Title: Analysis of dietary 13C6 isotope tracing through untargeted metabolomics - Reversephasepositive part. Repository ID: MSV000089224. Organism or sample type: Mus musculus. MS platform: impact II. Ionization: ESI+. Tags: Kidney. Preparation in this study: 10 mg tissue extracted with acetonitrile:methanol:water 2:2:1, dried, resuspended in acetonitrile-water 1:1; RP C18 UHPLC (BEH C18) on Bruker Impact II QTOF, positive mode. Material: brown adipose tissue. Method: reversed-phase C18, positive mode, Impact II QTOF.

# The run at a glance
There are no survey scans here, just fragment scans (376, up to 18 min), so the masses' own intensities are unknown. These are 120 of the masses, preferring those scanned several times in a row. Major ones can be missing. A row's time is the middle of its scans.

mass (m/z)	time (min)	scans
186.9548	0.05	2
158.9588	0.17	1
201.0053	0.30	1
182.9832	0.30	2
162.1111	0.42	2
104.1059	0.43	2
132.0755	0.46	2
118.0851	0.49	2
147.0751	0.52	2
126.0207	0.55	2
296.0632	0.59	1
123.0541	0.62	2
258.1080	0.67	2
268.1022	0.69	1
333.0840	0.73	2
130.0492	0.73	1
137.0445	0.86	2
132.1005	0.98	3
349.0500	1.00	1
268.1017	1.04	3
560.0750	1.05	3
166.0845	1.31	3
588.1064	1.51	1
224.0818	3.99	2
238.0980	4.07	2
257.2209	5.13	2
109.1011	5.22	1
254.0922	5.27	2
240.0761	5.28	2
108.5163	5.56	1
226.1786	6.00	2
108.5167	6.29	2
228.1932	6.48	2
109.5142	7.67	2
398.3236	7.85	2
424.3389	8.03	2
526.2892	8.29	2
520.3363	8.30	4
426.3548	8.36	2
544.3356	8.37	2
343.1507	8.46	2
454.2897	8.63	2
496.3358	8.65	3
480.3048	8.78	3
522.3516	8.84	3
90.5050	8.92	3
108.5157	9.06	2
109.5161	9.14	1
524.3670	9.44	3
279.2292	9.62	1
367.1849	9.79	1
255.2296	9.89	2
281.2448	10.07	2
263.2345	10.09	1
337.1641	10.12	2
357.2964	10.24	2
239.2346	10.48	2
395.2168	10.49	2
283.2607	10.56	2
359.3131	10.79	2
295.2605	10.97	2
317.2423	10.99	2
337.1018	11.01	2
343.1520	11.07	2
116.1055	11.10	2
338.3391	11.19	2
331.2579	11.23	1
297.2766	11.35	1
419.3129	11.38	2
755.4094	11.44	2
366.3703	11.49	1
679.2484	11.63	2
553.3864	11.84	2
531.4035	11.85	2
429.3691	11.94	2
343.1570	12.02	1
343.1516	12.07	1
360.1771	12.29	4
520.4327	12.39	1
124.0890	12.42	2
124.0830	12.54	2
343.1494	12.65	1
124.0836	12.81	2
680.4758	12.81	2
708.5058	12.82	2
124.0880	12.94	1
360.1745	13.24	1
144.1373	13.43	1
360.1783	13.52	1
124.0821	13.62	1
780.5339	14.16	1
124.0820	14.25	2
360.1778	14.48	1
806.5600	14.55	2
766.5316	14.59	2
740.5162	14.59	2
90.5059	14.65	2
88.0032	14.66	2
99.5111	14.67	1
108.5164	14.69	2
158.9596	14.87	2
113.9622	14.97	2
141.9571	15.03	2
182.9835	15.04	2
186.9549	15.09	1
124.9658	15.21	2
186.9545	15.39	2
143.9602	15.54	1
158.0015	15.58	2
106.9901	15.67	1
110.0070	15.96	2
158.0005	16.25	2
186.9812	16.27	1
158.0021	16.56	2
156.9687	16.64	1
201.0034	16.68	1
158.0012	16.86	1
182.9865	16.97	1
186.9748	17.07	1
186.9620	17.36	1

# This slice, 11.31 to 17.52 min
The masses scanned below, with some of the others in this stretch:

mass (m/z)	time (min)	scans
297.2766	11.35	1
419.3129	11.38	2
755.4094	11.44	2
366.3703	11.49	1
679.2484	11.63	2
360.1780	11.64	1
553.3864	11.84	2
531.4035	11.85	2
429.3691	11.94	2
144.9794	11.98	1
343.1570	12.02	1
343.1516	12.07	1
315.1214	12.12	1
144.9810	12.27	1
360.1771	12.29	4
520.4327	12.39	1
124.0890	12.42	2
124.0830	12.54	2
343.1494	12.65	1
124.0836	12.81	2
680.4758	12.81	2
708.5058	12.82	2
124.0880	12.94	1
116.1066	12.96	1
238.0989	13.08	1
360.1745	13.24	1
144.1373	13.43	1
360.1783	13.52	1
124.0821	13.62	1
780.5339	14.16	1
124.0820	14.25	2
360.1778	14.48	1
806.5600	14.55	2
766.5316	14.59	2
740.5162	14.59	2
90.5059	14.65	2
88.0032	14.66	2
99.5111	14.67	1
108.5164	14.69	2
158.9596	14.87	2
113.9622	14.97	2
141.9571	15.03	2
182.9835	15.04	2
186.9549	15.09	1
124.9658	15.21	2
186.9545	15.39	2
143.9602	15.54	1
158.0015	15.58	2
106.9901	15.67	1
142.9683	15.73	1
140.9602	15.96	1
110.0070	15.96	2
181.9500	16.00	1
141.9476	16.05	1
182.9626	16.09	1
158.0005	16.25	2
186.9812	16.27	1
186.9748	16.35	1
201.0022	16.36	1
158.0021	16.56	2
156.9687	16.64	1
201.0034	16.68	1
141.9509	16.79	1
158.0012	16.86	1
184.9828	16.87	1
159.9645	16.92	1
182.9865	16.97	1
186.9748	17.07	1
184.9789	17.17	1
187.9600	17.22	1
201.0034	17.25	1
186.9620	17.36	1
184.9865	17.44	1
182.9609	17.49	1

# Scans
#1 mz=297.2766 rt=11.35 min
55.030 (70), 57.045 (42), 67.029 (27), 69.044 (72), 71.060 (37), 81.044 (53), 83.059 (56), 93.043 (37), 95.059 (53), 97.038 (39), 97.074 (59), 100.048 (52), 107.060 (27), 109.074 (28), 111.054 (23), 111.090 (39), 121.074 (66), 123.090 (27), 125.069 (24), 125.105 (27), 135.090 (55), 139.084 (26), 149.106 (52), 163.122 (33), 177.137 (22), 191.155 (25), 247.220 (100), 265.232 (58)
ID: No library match. No confident formula.

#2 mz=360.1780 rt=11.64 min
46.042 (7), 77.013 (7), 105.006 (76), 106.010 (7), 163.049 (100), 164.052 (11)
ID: Ion formula probably C20H26NO5+. A better scan would help confirm this.

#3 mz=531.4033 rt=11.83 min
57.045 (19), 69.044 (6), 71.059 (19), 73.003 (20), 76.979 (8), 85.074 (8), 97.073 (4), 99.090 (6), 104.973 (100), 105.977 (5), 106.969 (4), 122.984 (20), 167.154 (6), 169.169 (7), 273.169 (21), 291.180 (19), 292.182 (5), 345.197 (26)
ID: The ion is C30H59O5S+. A better scan would help confirm this. Much of the strong signal is not assigned to this ion.

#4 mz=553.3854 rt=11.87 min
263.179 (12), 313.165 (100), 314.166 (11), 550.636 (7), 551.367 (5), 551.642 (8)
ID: Ion formula probably C30H58NaO5S+. A better scan would help confirm this.

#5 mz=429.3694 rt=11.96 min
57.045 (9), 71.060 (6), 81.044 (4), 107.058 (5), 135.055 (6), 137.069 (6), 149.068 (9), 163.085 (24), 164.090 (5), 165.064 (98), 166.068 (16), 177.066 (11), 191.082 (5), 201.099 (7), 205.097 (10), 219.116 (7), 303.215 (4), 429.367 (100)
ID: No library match. No confident formula.

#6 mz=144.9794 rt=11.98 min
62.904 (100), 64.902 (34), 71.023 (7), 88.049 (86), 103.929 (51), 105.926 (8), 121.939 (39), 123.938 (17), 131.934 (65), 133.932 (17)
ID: Reads as inorganic or metal-containing ion. Confidence 0.80.

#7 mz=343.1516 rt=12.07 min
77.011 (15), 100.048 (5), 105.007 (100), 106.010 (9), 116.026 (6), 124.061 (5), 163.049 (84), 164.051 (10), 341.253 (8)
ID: The ion is C20H23O5+. A better scan would help confirm this. Much of the strong signal is not assigned to this ion.

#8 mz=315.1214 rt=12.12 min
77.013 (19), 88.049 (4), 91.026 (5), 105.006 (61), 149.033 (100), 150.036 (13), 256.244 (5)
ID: Ion formula probably C18H19O5+. A better scan would help confirm this. Much of the strong signal is not assigned to this ion.

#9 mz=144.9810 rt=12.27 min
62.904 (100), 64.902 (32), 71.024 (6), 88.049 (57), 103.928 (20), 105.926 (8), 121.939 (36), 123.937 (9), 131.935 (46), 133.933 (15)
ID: Reads as inorganic or metal-containing ion. Confidence 0.80.

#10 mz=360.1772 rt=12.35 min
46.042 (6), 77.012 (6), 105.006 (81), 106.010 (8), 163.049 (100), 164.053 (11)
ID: Ion formula probably C20H26NO5+. A better scan would help confirm this.

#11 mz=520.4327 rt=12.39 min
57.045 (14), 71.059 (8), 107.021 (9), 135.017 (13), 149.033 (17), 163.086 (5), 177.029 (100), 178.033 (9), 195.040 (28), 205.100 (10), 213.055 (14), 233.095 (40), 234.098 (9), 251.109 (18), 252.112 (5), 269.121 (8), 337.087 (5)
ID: The ion is C32H58NO4+. A better scan would help confirm this. Much of the strong signal is not assigned to this ion.

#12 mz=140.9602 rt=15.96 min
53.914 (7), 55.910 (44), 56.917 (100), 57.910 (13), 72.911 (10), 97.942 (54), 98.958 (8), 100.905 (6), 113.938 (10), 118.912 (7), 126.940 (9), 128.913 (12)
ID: Reads as inorganic or metal-containing ion. Confidence 0.65.

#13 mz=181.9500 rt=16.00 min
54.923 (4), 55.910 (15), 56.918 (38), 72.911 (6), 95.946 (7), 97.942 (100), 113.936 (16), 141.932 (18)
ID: Reads as inorganic or metal-containing ion. Confidence 0.80.

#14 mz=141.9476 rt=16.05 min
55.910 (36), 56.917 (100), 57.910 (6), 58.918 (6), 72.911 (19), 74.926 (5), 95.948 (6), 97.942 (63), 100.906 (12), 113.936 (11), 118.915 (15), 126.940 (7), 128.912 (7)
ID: Reads as inorganic or metal-containing ion. Confidence 0.65.

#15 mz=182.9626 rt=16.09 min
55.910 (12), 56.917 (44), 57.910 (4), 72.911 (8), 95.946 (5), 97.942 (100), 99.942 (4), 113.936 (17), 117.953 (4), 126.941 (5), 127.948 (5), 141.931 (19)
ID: Reads as inorganic or metal-containing ion. Confidence 0.65.

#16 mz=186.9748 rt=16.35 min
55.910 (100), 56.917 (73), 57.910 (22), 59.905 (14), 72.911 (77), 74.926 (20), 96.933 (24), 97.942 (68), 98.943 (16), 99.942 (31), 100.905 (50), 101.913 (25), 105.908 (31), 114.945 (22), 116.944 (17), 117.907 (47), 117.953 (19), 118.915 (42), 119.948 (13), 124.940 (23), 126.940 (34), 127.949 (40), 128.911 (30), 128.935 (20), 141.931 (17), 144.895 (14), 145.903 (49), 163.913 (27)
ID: Reads as inorganic or metal-containing ion. Confidence 0.80.

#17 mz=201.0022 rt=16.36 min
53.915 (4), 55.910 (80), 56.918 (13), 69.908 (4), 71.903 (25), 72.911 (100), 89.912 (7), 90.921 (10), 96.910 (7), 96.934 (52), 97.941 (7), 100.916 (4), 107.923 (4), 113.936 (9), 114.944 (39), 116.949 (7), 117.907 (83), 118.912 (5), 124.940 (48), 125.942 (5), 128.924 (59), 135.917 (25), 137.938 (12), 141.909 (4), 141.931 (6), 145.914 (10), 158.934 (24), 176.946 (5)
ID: Reads as inorganic or metal-containing ion. Confidence 0.80.

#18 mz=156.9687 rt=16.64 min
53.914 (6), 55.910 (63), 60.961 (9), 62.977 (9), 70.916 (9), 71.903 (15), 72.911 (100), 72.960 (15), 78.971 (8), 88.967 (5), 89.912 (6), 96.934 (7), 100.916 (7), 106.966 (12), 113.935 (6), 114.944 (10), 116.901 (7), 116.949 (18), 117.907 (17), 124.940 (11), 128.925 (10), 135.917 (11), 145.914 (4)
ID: Reads as inorganic or metal-containing ion. Confidence 0.65.

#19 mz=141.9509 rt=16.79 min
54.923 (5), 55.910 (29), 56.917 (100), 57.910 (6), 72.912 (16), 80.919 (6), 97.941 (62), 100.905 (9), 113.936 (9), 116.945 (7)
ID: Reads as inorganic or metal-containing ion. Confidence 0.65.

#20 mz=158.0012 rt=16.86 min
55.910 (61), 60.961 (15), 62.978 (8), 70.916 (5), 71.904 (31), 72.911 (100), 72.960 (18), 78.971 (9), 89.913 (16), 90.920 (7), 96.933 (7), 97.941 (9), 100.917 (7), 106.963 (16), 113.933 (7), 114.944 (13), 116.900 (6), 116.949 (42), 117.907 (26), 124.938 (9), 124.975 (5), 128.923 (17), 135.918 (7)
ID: Reads as inorganic or metal-containing ion. Confidence 0.80.

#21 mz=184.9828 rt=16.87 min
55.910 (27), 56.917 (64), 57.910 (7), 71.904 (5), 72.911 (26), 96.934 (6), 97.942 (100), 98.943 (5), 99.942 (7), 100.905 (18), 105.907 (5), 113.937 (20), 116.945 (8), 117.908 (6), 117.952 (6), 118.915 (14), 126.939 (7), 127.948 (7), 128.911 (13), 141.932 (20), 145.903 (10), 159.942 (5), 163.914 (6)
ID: Reads as inorganic or metal-containing ion. Confidence 0.80.

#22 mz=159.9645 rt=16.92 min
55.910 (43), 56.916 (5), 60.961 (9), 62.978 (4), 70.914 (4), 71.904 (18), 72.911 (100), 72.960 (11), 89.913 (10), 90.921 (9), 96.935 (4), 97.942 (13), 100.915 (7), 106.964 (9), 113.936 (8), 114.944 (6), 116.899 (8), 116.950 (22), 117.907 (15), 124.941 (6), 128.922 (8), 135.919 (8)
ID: Reads as inorganic or metal-containing ion. Confidence 0.80.

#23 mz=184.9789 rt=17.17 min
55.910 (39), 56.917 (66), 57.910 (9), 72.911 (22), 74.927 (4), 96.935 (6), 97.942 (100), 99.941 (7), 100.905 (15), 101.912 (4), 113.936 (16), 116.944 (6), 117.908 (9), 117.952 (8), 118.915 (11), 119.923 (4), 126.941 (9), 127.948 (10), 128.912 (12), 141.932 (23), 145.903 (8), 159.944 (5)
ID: Reads as inorganic or metal-containing ion. Confidence 0.65.

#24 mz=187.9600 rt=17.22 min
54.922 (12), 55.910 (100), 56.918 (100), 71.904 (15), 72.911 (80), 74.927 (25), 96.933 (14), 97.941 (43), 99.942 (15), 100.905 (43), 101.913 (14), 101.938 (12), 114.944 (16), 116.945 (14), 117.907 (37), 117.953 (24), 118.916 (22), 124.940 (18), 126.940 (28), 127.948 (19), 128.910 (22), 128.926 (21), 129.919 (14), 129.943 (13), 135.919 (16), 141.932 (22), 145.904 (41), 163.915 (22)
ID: Reads as inorganic or metal-containing ion. Confidence 0.80.

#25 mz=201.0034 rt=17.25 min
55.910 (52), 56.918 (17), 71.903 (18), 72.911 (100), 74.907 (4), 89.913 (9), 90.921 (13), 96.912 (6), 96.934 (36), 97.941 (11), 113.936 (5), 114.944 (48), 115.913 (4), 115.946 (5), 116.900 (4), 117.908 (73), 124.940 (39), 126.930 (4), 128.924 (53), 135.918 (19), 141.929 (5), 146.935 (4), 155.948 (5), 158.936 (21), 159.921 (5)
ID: Reads as inorganic or metal-containing ion. Confidence 0.80.

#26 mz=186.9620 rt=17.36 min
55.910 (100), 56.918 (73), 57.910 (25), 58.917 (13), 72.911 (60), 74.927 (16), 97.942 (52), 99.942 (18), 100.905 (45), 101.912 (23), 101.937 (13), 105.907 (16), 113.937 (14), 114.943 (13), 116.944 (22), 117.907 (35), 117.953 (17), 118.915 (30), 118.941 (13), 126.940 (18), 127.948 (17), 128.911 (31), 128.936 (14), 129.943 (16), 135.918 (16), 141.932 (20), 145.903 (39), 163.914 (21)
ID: Reads as inorganic or metal-containing ion. Confidence 0.80.

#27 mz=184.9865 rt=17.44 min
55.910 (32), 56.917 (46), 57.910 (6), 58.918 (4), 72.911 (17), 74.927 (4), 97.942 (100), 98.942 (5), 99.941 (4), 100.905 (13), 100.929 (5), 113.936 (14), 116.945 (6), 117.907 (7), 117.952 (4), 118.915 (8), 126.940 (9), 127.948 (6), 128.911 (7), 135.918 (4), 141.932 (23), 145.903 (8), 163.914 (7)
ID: Reads as inorganic or metal-containing ion. Confidence 0.80.

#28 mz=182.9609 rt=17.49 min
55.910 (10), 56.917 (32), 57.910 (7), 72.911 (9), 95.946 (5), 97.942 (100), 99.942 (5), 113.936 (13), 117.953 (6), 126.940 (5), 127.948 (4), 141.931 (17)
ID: Reads as inorganic or metal-containing ion. Confidence 0.65.

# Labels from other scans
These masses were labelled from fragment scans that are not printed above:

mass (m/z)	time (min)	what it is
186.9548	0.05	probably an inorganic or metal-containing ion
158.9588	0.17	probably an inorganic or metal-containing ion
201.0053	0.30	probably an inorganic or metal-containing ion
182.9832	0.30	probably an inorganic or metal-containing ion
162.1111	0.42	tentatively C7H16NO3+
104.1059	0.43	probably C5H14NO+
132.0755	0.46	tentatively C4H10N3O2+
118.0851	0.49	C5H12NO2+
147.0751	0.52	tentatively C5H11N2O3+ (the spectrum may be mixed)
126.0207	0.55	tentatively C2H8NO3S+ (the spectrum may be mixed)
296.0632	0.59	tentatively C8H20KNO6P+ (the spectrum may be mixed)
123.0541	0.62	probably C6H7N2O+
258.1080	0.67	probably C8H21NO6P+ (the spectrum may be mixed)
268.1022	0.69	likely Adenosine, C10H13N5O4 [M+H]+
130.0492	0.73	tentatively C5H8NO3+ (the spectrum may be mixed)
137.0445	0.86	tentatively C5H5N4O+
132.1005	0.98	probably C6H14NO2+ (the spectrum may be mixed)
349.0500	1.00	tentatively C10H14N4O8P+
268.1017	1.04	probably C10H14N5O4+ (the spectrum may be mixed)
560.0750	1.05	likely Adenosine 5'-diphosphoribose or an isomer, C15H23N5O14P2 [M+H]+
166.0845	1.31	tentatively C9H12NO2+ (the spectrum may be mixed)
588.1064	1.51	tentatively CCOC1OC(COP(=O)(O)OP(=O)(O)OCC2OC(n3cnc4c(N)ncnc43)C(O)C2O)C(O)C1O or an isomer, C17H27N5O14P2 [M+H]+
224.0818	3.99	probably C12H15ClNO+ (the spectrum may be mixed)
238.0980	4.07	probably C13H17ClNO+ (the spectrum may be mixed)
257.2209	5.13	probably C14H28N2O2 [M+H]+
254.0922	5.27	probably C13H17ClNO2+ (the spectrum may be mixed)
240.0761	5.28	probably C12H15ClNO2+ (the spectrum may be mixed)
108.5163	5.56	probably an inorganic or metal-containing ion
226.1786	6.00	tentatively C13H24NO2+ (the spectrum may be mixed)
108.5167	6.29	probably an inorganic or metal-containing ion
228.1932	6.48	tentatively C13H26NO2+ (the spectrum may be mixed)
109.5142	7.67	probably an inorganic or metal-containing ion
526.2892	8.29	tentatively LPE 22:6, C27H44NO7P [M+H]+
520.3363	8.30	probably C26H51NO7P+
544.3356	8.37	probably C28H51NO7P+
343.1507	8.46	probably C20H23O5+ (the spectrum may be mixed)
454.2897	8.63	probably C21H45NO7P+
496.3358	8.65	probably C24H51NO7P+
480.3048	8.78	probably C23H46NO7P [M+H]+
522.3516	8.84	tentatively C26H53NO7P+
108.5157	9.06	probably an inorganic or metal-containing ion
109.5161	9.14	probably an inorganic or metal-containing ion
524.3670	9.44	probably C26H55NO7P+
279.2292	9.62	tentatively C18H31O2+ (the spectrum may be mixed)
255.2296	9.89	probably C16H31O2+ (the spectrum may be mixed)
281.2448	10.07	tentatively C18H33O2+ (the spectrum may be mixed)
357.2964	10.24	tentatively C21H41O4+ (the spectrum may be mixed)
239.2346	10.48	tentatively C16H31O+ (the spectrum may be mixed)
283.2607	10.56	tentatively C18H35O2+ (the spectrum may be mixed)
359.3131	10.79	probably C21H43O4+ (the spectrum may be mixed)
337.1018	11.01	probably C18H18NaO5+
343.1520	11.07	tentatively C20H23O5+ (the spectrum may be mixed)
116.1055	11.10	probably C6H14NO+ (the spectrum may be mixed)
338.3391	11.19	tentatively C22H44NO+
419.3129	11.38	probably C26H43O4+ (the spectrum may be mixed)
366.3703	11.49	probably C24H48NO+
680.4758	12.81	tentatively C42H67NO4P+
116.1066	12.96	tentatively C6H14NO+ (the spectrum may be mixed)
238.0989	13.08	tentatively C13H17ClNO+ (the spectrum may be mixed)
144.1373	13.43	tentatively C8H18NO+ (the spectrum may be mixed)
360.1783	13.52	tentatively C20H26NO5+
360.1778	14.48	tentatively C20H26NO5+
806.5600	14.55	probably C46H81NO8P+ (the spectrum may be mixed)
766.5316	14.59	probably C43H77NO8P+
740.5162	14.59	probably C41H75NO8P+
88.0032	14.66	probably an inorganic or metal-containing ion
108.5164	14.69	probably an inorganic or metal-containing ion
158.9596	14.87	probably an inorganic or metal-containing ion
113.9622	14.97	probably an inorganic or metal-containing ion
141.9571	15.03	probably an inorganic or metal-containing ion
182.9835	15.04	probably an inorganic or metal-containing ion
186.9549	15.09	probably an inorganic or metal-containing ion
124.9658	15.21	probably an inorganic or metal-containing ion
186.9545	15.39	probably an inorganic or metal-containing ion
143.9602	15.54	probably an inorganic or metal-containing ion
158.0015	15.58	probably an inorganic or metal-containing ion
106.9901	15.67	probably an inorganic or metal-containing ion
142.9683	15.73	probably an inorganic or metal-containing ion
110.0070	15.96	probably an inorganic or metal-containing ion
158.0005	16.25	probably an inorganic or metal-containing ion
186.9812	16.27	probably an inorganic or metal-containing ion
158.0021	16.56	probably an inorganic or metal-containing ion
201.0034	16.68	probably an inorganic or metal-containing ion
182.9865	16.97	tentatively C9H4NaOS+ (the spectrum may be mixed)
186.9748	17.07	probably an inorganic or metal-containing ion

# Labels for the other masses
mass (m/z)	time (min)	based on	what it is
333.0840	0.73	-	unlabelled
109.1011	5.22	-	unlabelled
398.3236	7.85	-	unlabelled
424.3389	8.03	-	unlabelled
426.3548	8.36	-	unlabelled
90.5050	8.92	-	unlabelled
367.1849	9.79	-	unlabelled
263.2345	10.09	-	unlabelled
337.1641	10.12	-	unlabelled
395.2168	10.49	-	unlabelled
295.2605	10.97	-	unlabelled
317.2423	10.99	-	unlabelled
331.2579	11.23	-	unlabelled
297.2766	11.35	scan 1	unlabelled
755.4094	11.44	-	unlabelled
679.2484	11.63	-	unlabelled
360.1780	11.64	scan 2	tentatively C20H26NO5+
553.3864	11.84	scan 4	tentatively C30H58NaO5S+
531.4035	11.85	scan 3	probably C30H59O5S+ (the spectrum may be mixed)
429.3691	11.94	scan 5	unlabelled
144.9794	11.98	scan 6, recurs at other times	probably an inorganic or metal-containing ion (perhaps background, or a peak's tail)
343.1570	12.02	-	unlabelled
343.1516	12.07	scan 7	probably C20H23O5+ (the spectrum may be mixed)
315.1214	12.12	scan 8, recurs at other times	tentatively C18H19O5+ (the spectrum may be mixed) (perhaps background, or a peak's tail)
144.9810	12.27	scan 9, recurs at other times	probably an inorganic or metal-containing ion (perhaps background, or a peak's tail)
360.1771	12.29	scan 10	tentatively C20H26NO5+
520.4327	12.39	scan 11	probably C32H58NO4+ (the spectrum may be mixed)
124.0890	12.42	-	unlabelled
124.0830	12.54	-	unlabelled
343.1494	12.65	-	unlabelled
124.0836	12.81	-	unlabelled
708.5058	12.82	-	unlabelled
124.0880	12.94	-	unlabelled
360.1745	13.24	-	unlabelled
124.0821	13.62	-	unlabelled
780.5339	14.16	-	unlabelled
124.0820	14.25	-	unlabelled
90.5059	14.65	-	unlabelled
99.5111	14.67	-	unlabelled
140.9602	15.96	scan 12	probably an inorganic or metal-containing ion
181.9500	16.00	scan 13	probably an inorganic or metal-containing ion
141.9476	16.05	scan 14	probably an inorganic or metal-containing ion
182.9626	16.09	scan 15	probably an inorganic or metal-containing ion
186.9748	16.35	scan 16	probably an inorganic or metal-containing ion
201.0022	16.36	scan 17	probably an inorganic or metal-containing ion
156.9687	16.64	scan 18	probably an inorganic or metal-containing ion
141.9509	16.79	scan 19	probably an inorganic or metal-containing ion
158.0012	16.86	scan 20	probably an inorganic or metal-containing ion
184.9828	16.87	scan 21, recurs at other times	probably an inorganic or metal-containing ion (perhaps background, or a peak's tail)
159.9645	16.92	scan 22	probably an inorganic or metal-containing ion
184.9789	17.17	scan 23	probably an inorganic or metal-containing ion
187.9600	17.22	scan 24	probably an inorganic or metal-containing ion
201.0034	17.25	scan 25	probably an inorganic or metal-containing ion
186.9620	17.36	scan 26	probably an inorganic or metal-containing ion
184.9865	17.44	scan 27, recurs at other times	probably an inorganic or metal-containing ion (perhaps background, or a peak's tail)
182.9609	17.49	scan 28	probably an inorganic or metal-containing ion